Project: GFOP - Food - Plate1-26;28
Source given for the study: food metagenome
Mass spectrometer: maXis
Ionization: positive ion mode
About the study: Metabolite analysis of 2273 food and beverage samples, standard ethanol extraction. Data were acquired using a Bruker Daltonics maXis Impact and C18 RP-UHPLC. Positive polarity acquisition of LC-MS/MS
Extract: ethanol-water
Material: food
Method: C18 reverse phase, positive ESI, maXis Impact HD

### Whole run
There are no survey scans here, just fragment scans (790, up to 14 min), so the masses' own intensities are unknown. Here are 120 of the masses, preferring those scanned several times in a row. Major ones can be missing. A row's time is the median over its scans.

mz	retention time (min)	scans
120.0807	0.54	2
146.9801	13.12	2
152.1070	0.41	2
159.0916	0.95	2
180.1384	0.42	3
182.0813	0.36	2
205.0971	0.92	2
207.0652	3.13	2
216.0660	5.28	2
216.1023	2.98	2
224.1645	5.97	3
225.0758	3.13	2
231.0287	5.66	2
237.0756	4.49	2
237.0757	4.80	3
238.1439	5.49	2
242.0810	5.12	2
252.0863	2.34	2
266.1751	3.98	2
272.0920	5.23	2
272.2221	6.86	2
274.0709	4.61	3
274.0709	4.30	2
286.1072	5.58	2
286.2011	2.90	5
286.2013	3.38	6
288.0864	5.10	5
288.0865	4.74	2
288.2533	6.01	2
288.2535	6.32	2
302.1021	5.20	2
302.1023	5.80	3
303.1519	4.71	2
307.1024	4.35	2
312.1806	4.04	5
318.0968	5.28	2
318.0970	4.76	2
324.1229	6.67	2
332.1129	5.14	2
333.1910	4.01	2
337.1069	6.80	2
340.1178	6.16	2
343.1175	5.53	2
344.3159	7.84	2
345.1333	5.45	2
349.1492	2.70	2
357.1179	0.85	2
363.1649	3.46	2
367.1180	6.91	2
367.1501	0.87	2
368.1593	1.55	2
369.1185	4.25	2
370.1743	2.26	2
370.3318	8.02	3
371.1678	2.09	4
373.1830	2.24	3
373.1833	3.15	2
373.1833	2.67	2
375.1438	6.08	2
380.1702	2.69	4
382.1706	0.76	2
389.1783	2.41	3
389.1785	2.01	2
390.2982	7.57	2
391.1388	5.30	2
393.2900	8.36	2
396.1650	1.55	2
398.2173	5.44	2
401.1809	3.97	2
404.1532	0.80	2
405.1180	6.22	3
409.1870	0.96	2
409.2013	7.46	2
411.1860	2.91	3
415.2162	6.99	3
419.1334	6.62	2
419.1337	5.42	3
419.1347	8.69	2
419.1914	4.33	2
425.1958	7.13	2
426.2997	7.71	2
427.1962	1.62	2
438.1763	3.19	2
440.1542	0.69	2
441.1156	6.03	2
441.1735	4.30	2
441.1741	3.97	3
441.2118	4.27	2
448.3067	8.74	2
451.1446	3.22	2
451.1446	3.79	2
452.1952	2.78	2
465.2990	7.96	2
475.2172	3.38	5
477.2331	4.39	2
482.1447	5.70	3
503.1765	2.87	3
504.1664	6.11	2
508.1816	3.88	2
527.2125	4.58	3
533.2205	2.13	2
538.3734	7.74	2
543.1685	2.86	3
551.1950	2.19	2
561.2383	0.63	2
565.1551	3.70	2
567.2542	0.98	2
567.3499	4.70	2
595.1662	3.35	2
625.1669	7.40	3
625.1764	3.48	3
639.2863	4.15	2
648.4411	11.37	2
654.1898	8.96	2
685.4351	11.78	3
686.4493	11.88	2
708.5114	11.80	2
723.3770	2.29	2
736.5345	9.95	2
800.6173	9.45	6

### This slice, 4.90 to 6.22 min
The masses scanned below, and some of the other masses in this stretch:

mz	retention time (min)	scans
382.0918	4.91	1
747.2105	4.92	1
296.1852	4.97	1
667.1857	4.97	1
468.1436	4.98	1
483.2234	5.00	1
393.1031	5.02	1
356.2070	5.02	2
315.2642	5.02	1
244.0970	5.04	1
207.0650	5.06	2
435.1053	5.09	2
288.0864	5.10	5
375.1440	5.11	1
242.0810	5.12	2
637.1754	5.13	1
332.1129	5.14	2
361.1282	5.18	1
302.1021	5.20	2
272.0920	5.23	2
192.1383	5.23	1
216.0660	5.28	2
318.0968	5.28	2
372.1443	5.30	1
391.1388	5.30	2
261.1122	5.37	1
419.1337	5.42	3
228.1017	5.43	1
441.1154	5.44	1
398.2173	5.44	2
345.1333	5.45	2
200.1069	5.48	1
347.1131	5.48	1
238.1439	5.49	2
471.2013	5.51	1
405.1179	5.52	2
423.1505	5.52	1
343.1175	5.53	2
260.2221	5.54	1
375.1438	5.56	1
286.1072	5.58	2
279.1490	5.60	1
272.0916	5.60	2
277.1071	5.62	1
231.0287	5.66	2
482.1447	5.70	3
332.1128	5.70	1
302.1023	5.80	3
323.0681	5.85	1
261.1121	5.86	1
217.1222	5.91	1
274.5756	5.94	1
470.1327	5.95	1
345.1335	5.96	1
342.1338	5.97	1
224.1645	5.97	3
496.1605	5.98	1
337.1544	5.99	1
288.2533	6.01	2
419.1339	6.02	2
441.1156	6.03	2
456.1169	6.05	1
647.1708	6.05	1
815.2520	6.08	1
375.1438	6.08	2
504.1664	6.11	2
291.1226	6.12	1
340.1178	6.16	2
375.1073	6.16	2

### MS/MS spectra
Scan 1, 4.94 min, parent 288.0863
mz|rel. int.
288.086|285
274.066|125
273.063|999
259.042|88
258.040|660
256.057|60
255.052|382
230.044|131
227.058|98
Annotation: Likely formula C15H13NO5 ([M+H]+, ion C15H14NO5+). Estimated probability 0.95.
Peaks: m/z 255.052 C14H9NO4+•; m/z 258.040 C13H8NO5+; m/z 273.063 C14H11NO5+•; m/z 288.086 C15H14NO5+ (precursor)
Candidates for C15H13NO5 [M+H]+, with the chance of each: COc1cc2[nH]c3c(O)cccc3c(=O)c2c(O)c1OC (in silico): 9%; COc1c(O)c(OC)c2c(c1O)-c1nccc(C)c1C2=O (in silico): 3%; other: 88%

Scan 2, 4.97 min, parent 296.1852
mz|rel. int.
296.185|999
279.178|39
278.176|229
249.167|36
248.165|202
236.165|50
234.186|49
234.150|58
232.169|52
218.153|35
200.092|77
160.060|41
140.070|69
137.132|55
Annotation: Likely formula C16H25NO4 ([M+H]+, ion C16H26NO4+). Estimated probability 0.82.
Peaks: m/z 137.132 C10H17+; m/z 140.070 C7H10NO2+; m/z 160.060 C6H10NO4+; m/z 200.092 C9H14NO4+; m/z 218.153 C14H20NO+; m/z 232.169 C15H22NO+; m/z 234.186 C15H24NO+; m/z 236.165 C14H22NO2+; m/z 248.165 C15H22NO2+; m/z 278.176 C16H24NO3+; m/z 296.185 C16H26NO4+ (precursor)
Candidates for C16H25NO4 [M+H]+, with the chance of each: penicillenol C1, CC=CCCCC(C)C(O)=C1C(=O)C(C(C)O)N(C)C1=O: 15%; other: 85%

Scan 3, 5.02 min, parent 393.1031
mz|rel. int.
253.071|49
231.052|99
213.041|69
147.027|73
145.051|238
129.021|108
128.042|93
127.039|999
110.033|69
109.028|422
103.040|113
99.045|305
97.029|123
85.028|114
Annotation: Low-mass fragments fit 145.051 C7H5N4+, 127.039 C6H7O3+, 109.028 C6H5O2+, 85.028 C4H5O2+. Formula: undetermined. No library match.

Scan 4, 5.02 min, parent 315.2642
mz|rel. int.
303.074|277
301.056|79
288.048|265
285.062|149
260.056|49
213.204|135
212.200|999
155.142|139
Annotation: Ion formula probably C17H35N2O3+. Estimated probability 0.74.
Peaks: m/z 155.142 C10H19O+; m/z 212.200 C13H26NO+

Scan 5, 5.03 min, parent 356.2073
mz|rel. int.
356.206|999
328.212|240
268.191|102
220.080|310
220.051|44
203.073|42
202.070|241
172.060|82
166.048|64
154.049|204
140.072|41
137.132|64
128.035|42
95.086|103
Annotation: Precursor loses CO to 328.212. Low-mass fragments fit 128.035 C5H6NO3+, 95.086 C7H11+. Formula: undetermined. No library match.

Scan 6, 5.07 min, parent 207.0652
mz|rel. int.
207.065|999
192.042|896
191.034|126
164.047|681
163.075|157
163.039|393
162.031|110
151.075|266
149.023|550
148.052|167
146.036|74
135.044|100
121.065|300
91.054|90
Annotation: C11H10O4, seen as [M+H]+. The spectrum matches Citropten, COc1cc(OC)c2ccc(=O)oc2c1 (MSI level 2). Class: Phenylpropanoids and polyketides > Coumarins and derivatives.
Peaks: m/z 121.065 C8H9O+; m/z 135.044 C8H7O2+; m/z 148.052 C9H8O2+•; m/z 149.023 C8H5O3+; m/z 151.075 C9H11O2+; m/z 162.031 C9H6O3+•; m/z 163.039 C9H7O3+; m/z 163.075 C10H11O2+; m/z 164.047 C9H8O3+•; m/z 191.034 C10H7O4+; m/z 192.042 C10H8O4+•; m/z 207.065 C11H11O4+ (precursor)

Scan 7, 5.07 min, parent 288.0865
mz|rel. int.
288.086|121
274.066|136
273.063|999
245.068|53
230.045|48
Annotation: Likely formula C15H13NO5 ([M+H]+, ion C15H14NO5+). Estimated probability 1.00.
Peaks: m/z 230.045 C12H8NO4+; m/z 273.063 C14H11NO5+•; m/z 288.086 C15H14NO5+ (precursor)

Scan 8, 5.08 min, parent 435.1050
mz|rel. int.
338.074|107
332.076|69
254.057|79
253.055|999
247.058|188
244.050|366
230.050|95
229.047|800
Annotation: Elutes with scan 6, and together they fit one molecule, C11H10O4, as [M+H]+ there and [2M+Na]+ here. So this ion is probably C22H20NaO8+.
Peaks: m/z 229.047 C11H10NaO4+; m/z 244.050 C15H9NaO2+•; m/z 247.058 C11H12NaO5+

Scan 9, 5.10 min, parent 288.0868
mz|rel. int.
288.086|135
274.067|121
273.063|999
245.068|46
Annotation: Likely formula C15H13NO5 ([M+H]+, ion C15H14NO5+). Estimated probability 1.00.
Peaks: m/z 273.063 C14H11NO5+•; m/z 288.086 C15H14NO5+ (precursor)

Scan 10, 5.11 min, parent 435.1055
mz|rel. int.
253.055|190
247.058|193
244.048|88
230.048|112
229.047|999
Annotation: Appears at about the same time as scan 6, and together they fit one molecule, C11H10O4, as [M+H]+ there and [2M+Na]+ here. That would make the ion C22H20NaO8+.
Peaks: m/z 229.047 C11H10NaO4+; m/z 247.058 C11H12NaO5+

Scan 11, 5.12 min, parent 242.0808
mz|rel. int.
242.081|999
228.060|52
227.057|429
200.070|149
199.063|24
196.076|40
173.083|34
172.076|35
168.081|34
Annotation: Likely formula C14H11NO3 ([M+H]+, ion C14H12NO3+). Estimated probability 1.00. Likely class: Quinolines and derivatives.
Peaks: m/z 168.081 C12H10N+; m/z 172.076 C11H10NO+; m/z 196.076 C13H10NO+; m/z 200.070 C12H10NO2+; m/z 227.057 C13H9NO3+•; m/z 242.081 C14H12NO3+ (precursor)
Candidates for C14H11NO3 [M+H]+, with the chance of each: 1,3-dihydroxy-N-methylacridone, Cn1c2ccccc2c(=O)c2c(O)cc(O)cc21: 49%; 3,8-dihydroxy-5-methylphenanthridin-6-one, Cn1c(=O)c2cc(O)ccc2c2ccc(O)cc21: 6%; 1,3-dihydroxy-8-methyl-10H-acridin-9-one, Cc1cccc2[nH]c3cc(O)cc(O)c3c(=O)c12: 5%; other: 40%

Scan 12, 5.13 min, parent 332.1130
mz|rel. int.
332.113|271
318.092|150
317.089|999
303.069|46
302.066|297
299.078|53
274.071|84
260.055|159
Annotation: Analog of buxifoliadine-H (COc1c(O)ccc2c(=O)c3c(O)cc(O)c(OC)c3n(C)c12); mass difference +14.0157, +CH2. So [M+H]+ of C17H17NO6. The scaffold is a hypothesis.
Peaks: m/z 260.055 C13H10NO5+; m/z 274.071 C14H12NO5+; m/z 302.066 C15H12NO6+; m/z 317.089 C16H15NO6+•; m/z 332.113 C17H18NO6+ (precursor)

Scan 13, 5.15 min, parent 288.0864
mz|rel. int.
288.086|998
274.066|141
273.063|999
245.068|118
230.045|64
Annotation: Likely formula C15H13NO5 ([M+H]+, ion C15H14NO5+). Estimated probability 1.00.
Peaks: m/z 230.045 C12H8NO4+; m/z 245.068 C13H11NO4+•; m/z 273.063 C14H11NO5+•; m/z 288.086 C15H14NO5+ (precursor)

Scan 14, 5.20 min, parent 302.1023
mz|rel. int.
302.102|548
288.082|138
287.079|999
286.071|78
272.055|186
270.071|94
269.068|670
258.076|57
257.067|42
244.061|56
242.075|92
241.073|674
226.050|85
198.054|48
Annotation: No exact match. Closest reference: 2-hydroxy-1,3-dimethoxy-10-methylacridin-9-one, COc1cc2c(c(OC)c1O)c(=O)c1ccccc1n2C ([M+H]+ 286.1074), shifted by +15.9949 (+O). Formula C16H15NO5, [M+H]+. Likely change: an extra oxygen (hydroxylated or oxidized form). The link is tentative.
Peaks: m/z 198.054 C12H8NO2+; m/z 226.050 C13H8NO3+; m/z 241.073 C14H11NO3+•; m/z 244.061 C13H10NO4+; m/z 258.076 C14H12NO4+; m/z 269.068 C15H11NO4+•; m/z 272.055 C14H10NO5+; m/z 286.071 C15H12NO5+; m/z 287.079 C15H13NO5+•; m/z 302.102 C16H16NO5+ (precursor)

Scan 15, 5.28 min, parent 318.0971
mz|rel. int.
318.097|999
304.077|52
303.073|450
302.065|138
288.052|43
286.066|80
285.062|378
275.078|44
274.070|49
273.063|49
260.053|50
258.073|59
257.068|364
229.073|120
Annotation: Likely formula C16H15NO6 ([M+H]+, ion C16H16NO6+). Estimated probability 0.99. Likely class: Quinolines and derivatives.
Peaks: m/z 229.073 C13H11NO3+•; m/z 257.068 C14H11NO4+•; m/z 273.063 C14H11NO5+•; m/z 285.062 C15H11NO5+•; m/z 302.065 C15H12NO6+; m/z 303.073 C15H13NO6+•; m/z 318.097 C16H16NO6+ (precursor)

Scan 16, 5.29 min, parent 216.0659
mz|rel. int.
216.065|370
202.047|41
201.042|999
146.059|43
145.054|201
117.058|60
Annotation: Likely formula C12H9NO3 ([M+H]+, ion C12H10NO3+). Estimated probability 0.95. Likely class: Quinolines and derivatives.
Peaks: m/z 201.042 C11H7NO3+•; m/z 216.065 C12H10NO3+ (precursor)
Candidates for C12H9NO3 [M+H]+, with the chance of each: 4-methoxy-9H-furo[2,3-b]quinolin-7-one, COc1c2ccc(=O)cc-2[nH]c2occc12: 17%; Robustine, COc1c2ccoc2nc2c(O)cccc12: 7%; COc1c(O)ccc2cc3ccoc3nc12: 5%; 8-methoxy-9H-furo[2,3-b]quinolin-4-one, COc1cccc2c(O)c3ccoc3nc12: 3%; other: 68%

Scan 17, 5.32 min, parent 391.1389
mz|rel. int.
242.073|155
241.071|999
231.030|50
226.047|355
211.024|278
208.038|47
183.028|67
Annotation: Likely formula C20H22O8 ([M+H]+, ion C20H23O8+). Estimated probability 0.97.
Peaks: m/z 183.028 C8H7O5+; m/z 211.024 C9H7O6+; m/z 226.047 C10H10O6+•; m/z 241.071 C11H13O6+
Candidates for C20H22O8 [M+H]+, with the chance of each: COc1ccc(C=CC(=O)c2c(O)c(OC)c(OC)c(OC)c2OC)cc1O: 13%; COc1cc(C2CC(=O)c3c(OC)c(OC)c(OC)c(OC)c3O2)ccc1O (in silico): 4%; COc1ccc(C2CC(=O)c3c(OC)c(OC)c(OC)c(OC)c3O2)cc1O (in silico): 3%; other: 80%

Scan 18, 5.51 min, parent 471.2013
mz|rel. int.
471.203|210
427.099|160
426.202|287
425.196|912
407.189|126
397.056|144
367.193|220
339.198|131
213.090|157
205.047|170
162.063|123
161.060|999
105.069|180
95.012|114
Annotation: [M+H]+ of C26H30O8; probably Limonin, CC1(C)OC2CC(=O)OCC23C1CC(=O)C1(C)C3CCC2(C)C(c3ccoc3)OC(=O)C3OC321 or a near isomer. This scan alone may not settle the call. Estimated probability 0.83.
Peaks: m/z 95.012 C5H3O2+; m/z 105.069 C8H9+; m/z 161.060 C10H9O2+; m/z 425.196 C25H29O6+; m/z 471.203 C26H31O8+ (precursor)
Candidates for C26H30O8 [M+H]+, with the chance of each: Limonin, CC1(C)OC2CC(=O)OCC23C1CC(=O)C1(C)C3CCC2(C)C(c3ccoc3)OC(=O)C3OC321: 40%; CC1(C)OC2CCC(=O)OC23C1CC(=O)C1(C)C3CCC2(C)C(c3ccoc3)OC(=O)C3OC321: 4%; CC1(O)CC2CC(=O)OCC23C1CC(=O)C1(C)C3CCC2(C)C(c3ccoc3)OC(=O)C3OC321: 3%; other: 53%

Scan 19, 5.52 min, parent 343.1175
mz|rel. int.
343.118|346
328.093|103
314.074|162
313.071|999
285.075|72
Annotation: [M+H]+ of 6-Demethoxytangeretin (C19H18O6); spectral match. c1(OC)cc(OC)c(OC)c2oc(-c3ccc(OC)cc3)cc(=O)c12. (Phenylpropanoids and polyketides > Flavonoids).
Peaks: m/z 285.075 C16H13O5+; m/z 313.071 C17H13O6+; m/z 328.093 C18H16O6+•; m/z 343.118 C19H19O6+ (precursor)

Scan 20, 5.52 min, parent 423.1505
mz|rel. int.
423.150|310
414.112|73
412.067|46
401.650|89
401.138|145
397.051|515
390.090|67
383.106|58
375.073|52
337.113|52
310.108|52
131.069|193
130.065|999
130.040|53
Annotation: Low-mass fragments fit 130.065 C9H8N+, 130.040 C7H4N3+. Formula: undetermined. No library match.

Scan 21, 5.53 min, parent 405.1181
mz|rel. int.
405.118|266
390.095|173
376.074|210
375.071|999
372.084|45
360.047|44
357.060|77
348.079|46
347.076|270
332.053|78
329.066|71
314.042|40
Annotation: Likely formula C20H20O9 ([M+H]+, ion C20H21O9+). Estimated probability 0.99. Likely class: Flavonoids.
Peaks: m/z 329.066 C17H13O7+; m/z 347.076 C17H15O8+; m/z 357.060 C18H13O8+; m/z 375.071 C18H15O9+; m/z 390.095 C19H18O9+•; m/z 405.118 C20H21O9+ (precursor)

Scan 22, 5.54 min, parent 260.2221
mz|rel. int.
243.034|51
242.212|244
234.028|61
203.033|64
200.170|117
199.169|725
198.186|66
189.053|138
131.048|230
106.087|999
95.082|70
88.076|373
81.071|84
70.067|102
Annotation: [M+H]+ of C14H29NO3, probably N,N-bis(2-hydroxyethyl)decanamide, CCCCCCCCCC(=O)N(CCO)CCO. Estimated probability 0.75. Likely class: Fatty Acyls.
Peaks: m/z 88.076 C4H10NO+; m/z 106.087 C4H12NO2+ (*N(CCO)CCO); m/z 198.186 C12H24NO+; m/z 199.169 C12H23O2+; m/z 242.212 C14H28NO2+
Candidates for C14H29NO3 [M+H]+, with the chance of each: N,N-bis(2-hydroxyethyl)decanamide, CCCCCCCCCC(=O)N(CCO)CCO: 75%; other: 25%

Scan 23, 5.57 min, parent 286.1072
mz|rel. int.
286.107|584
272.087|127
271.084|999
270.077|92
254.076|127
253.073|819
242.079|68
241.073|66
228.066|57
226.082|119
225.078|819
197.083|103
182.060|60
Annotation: Likely formula C16H15NO4 ([M+H]+, ion C16H16NO4+). Estimated probability 1.00.
Peaks: m/z 182.060 C12H8NO+; m/z 197.083 C13H11NO+•; m/z 225.078 C14H11NO2+•; m/z 228.066 C13H10NO3+; m/z 253.073 C15H11NO3+•; m/z 271.084 C15H13NO4+•; m/z 286.107 C16H16NO4+ (precursor)
Candidates for C16H15NO4 [M+H]+, with the chance of each: Arborinine, COc1cc2c(c(O)c1OC)c(=O)c1ccccc1n2C: 12%; 2-hydroxy-1,3-dimethoxy-10-methylacridin-9-one, COc1cc2c(c(OC)c1O)c(=O)c1ccccc1n2C: 3%; other: 85%

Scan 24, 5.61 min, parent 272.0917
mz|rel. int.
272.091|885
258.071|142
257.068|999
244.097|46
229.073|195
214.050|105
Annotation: Likely formula C15H13NO4 ([M+H]+, ion C15H14NO4+). Estimated probability 0.98.
Peaks: m/z 214.050 C12H8NO3+; m/z 229.073 C13H11NO3+•; m/z 244.097 C14H14NO3+; m/z 257.068 C14H11NO4+•; m/z 272.091 C15H14NO4+ (precursor)
Candidates for C15H13NO4 [M+H]+, with the chance of each: 6,8-dimethoxy-3-methyl-9H-carbazole-1,4-dione, COc1cc(OC)c2[nH]c3c(c2c1)C(=O)C(C)=CC3=O: 10%; 5,7-dimethoxy-3-methyl-9H-carbazole-1,4-dione, COc1cc(OC)c2c3c([nH]c2c1)C(=O)C=C(C)C3=O: 7%; 3,6-dimethoxy-2-methyl-9H-carbazole-1,4-dione, COC1=C(C)C(=O)c2[nH]c3ccc(OC)cc3c2C1=O: 4%; 8-hydroxy-3,7-dimethoxy-4-methylindeno[1,2-b]pyridin-5-one, COc1cc2c(cc1O)-c1ncc(OC)c(C)c1C2=O: 3%; other: 76%

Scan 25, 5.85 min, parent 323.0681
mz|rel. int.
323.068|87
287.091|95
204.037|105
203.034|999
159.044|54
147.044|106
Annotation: [M+H]+ of C16H15ClO5; best candidate, uncertain: CC(C)(Cl)C(O)COc1c2ccoc2cc2oc(=O)ccc12. Estimated probability 0.56. Likely class: Coumarins and derivatives.
Peaks: m/z 147.044 C9H7O2+; m/z 159.044 C10H7O2+; m/z 203.034 C11H7O4+; m/z 287.091 C16H15O5+; m/z 323.068 C16H16ClO5+ (precursor)
Candidates for C16H15ClO5 [M+H]+, with the chance of each: CC(C)(Cl)C(O)COc1c2ccoc2cc2oc(=O)ccc12: 56%; CC(C)(Cl)C(O)COc1coc2cc3oc(=O)ccc3cc12 (in silico): 3%; other: 41%

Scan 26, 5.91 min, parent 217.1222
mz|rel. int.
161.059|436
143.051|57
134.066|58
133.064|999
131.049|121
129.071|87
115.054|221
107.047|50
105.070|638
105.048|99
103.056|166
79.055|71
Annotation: The ion is C14H17O2+. Estimated probability 0.91.
Peaks: m/z 79.055 C6H7+; m/z 105.070 C8H9+; m/z 115.054 C9H7+; m/z 131.049 C9H7O+; m/z 161.059 C10H9O2+

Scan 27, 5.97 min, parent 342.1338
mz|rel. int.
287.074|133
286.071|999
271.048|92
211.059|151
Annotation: Ion formula probably C19H20NO5+. Estimated probability 0.80.
Peaks: m/z 211.059 C10H11O5+; m/z 286.071 C15H12NO5+

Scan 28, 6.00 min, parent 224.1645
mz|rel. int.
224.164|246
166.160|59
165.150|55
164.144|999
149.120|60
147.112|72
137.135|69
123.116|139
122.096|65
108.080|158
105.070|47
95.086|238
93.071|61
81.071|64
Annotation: Ion formula probably C13H22NO2+. This spectrum alone may not be enough to confirm it. Estimated probability 0.77.
Peaks: m/z 81.071 C6H9+; m/z 93.071 C7H9+; m/z 95.086 C7H11+; m/z 105.070 C8H9+; m/z 122.096 C8H12N+; m/z 164.144 C11H18N+; m/z 224.164 C13H22NO2+ (precursor)

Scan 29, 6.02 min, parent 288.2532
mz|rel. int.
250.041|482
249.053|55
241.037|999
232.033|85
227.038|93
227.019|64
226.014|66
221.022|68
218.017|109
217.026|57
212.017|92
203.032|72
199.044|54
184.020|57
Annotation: Ion formula probably C16H34NO3+. Some main peaks are unassigned, so the spectrum may be mixed.

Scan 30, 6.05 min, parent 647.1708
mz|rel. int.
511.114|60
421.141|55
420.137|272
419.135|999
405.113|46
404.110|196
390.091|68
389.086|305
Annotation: Candidate ion formulas, none certain: C29H31N2O15+, score 0.12. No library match.

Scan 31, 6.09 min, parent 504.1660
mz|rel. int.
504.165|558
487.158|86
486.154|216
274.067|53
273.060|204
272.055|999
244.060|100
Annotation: Candidate ion formulas, none certain: C23H31NNaO8S+, score 0.55. The first would be C23H31NO8S as [M+Na]+. If C23H31NNaO8S+: fragment formulas: 486.154 C23H29NNaO7S+, 244.060 C13H10NO4+. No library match.

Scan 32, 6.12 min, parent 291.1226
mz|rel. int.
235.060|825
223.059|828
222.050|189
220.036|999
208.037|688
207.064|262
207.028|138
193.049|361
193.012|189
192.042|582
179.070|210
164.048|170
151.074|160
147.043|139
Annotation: Likely formula C16H18O5 ([M+H]+, ion C16H19O5+). Estimated probability 0.79.
Peaks: m/z 179.070 C10H11O3+; m/z 192.042 C10H8O4+•; m/z 193.049 C10H9O4+; m/z 207.028 C10H7O5+; m/z 208.037 C10H8O5+•; m/z 220.036 C11H8O5+•; m/z 235.060 C12H11O5+
Candidates for C16H18O5 [M+H]+, with the chance of each: Neoartanin, COc1cc(OCC=C(C)C)c2ccc(=O)oc2c1OC: 12%; COc1c(CC=C(C)C)c(OC)c2ccc(=O)oc2c1O (in silico): 4%; other: 84%

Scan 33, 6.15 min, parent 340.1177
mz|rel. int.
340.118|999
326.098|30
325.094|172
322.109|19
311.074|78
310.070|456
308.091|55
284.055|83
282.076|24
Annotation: Likely formula C19H17NO5 ([M+H]+, ion C19H18NO5+). Estimated probability 0.99. Likely class: Quinolines and derivatives.
Peaks: m/z 282.076 C16H12NO4+; m/z 284.055 C15H10NO5+; m/z 308.091 C18H14NO4+; m/z 310.070 C17H12NO5+; m/z 325.094 C18H15NO5+•; m/z 340.118 C19H18NO5+ (precursor)
Candidates for C19H17NO5 [M+H]+, with the chance of each: COc1c(O)ccc2c(=O)c3c(O)cc4c(c3[nH]c12)C=CC(C)(C)O4: 20%; Citracridone III, Cn1c2c(O)c(O)ccc2c(=O)c2c(O)cc3c(c21)C=CC(C)(C)O3: 5%; other: 75%

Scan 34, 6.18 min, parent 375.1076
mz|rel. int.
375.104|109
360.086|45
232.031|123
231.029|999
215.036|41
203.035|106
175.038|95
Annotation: Likely formula C19H18O8 ([M+H]+, ion C19H19O8+). Estimated probability 0.81.
Peaks: m/z 175.038 C10H7O3+; m/z 231.029 C12H7O5+; m/z 375.104 C19H19O8+ (precursor)

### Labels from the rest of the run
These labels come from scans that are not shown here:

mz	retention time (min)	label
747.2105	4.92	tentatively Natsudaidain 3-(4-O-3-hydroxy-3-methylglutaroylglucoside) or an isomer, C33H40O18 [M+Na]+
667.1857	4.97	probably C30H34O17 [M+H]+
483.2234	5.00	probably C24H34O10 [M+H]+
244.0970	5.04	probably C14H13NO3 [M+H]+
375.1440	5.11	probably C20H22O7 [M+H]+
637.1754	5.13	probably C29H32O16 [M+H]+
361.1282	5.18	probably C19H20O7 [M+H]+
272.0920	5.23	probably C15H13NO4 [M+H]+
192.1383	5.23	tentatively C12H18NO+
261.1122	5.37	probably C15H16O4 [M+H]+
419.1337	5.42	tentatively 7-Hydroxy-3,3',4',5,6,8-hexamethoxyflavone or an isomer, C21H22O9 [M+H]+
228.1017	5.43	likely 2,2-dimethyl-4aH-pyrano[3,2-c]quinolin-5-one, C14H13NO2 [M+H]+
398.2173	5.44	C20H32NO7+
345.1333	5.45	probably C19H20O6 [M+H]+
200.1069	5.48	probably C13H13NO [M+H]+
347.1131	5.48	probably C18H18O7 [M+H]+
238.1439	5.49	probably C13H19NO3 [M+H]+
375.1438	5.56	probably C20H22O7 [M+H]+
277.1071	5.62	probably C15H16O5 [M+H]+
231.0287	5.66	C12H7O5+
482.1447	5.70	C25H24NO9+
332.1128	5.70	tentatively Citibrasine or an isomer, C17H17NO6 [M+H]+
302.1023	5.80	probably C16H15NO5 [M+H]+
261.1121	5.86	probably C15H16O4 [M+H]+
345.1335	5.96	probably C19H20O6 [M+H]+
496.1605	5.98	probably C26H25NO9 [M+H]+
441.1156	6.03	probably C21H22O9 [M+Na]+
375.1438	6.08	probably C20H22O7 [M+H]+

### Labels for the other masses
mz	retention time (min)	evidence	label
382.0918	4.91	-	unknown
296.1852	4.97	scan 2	probably C16H25NO4 [M+H]+
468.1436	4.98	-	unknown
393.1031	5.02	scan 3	unknown
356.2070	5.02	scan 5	unknown
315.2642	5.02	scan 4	tentatively C17H35N2O3+
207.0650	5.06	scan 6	putatively Citropten, C11H10O4 [M+H]+
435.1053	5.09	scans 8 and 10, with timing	probably [2M+Na]+ of the molecule that gives 207.0650 (putatively Citropten)
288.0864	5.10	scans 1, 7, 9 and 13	probably C15H13NO5 [M+H]+
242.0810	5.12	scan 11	probably C14H11NO3 [M+H]+
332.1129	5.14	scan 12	probably C17H17NO6 [M+H]+
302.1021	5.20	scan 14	probably C16H15NO5 [M+H]+
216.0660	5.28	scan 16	probably C12H9NO3 [M+H]+
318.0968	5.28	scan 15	probably C16H15NO6 [M+H]+
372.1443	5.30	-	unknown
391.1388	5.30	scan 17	probably C20H22O8 [M+H]+
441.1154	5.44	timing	probably [M+Na]+ of the molecule that gives 419.1337 (tentatively 7-Hydroxy-3,3',4',5,6,8-hexamethoxyflavone or an isomer)
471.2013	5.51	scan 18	likely Limonin or an isomer, C26H30O8 [M+H]+
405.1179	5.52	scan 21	probably C20H20O9 [M+H]+
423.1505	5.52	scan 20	unknown
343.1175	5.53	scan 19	putatively 6-Demethoxytangeretin, C19H18O6 [M+H]+
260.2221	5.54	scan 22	likely N,N-bis(2-hydroxyethyl)decanamide, C14H29NO3 [M+H]+, usually a lab contaminant
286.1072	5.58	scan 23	probably C16H15NO4 [M+H]+
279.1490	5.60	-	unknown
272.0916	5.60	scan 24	probably C15H13NO4 [M+H]+
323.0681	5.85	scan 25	tentatively CC(C)(Cl)C(O)COc1c2ccoc2cc2oc(=O)ccc12, C16H15ClO5 [M+H]+
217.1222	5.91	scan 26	C14H17O2+
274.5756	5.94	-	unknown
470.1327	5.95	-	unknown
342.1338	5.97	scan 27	tentatively C19H20NO5+
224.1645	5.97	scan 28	tentatively C13H22NO2+
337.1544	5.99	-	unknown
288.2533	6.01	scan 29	tentatively C16H34NO3+ (the spectrum may be mixed)
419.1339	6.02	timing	probably [M+H]+ of the molecule that gives 441.1156 (C21H22O9)
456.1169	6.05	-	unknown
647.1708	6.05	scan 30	unknown
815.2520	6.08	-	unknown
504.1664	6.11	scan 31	unknown
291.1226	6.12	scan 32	probably C16H18O5 [M+H]+
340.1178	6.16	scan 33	probably C19H17NO5 [M+H]+
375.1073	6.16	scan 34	probably C19H18O8 [M+H]+

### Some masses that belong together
- At 5.06 min, 2 masses probably come from one molecule, putatively Citropten (C11H10O4): 207.0650 [M+H]+ and 435.1053 [2M+Na]+.
- At 5.42 min, 2 masses probably come from one molecule, tentatively 7-Hydroxy-3,3',4',5,6,8-hexamethoxyflavone or an isomer (C21H22O9): 419.1337 [M+H]+ and 441.1154 [M+Na]+.
- At 6.03 min, 2 masses probably come from one molecule, C21H22O9: 441.1156 [M+Na]+ and 419.1339 [M+H]+.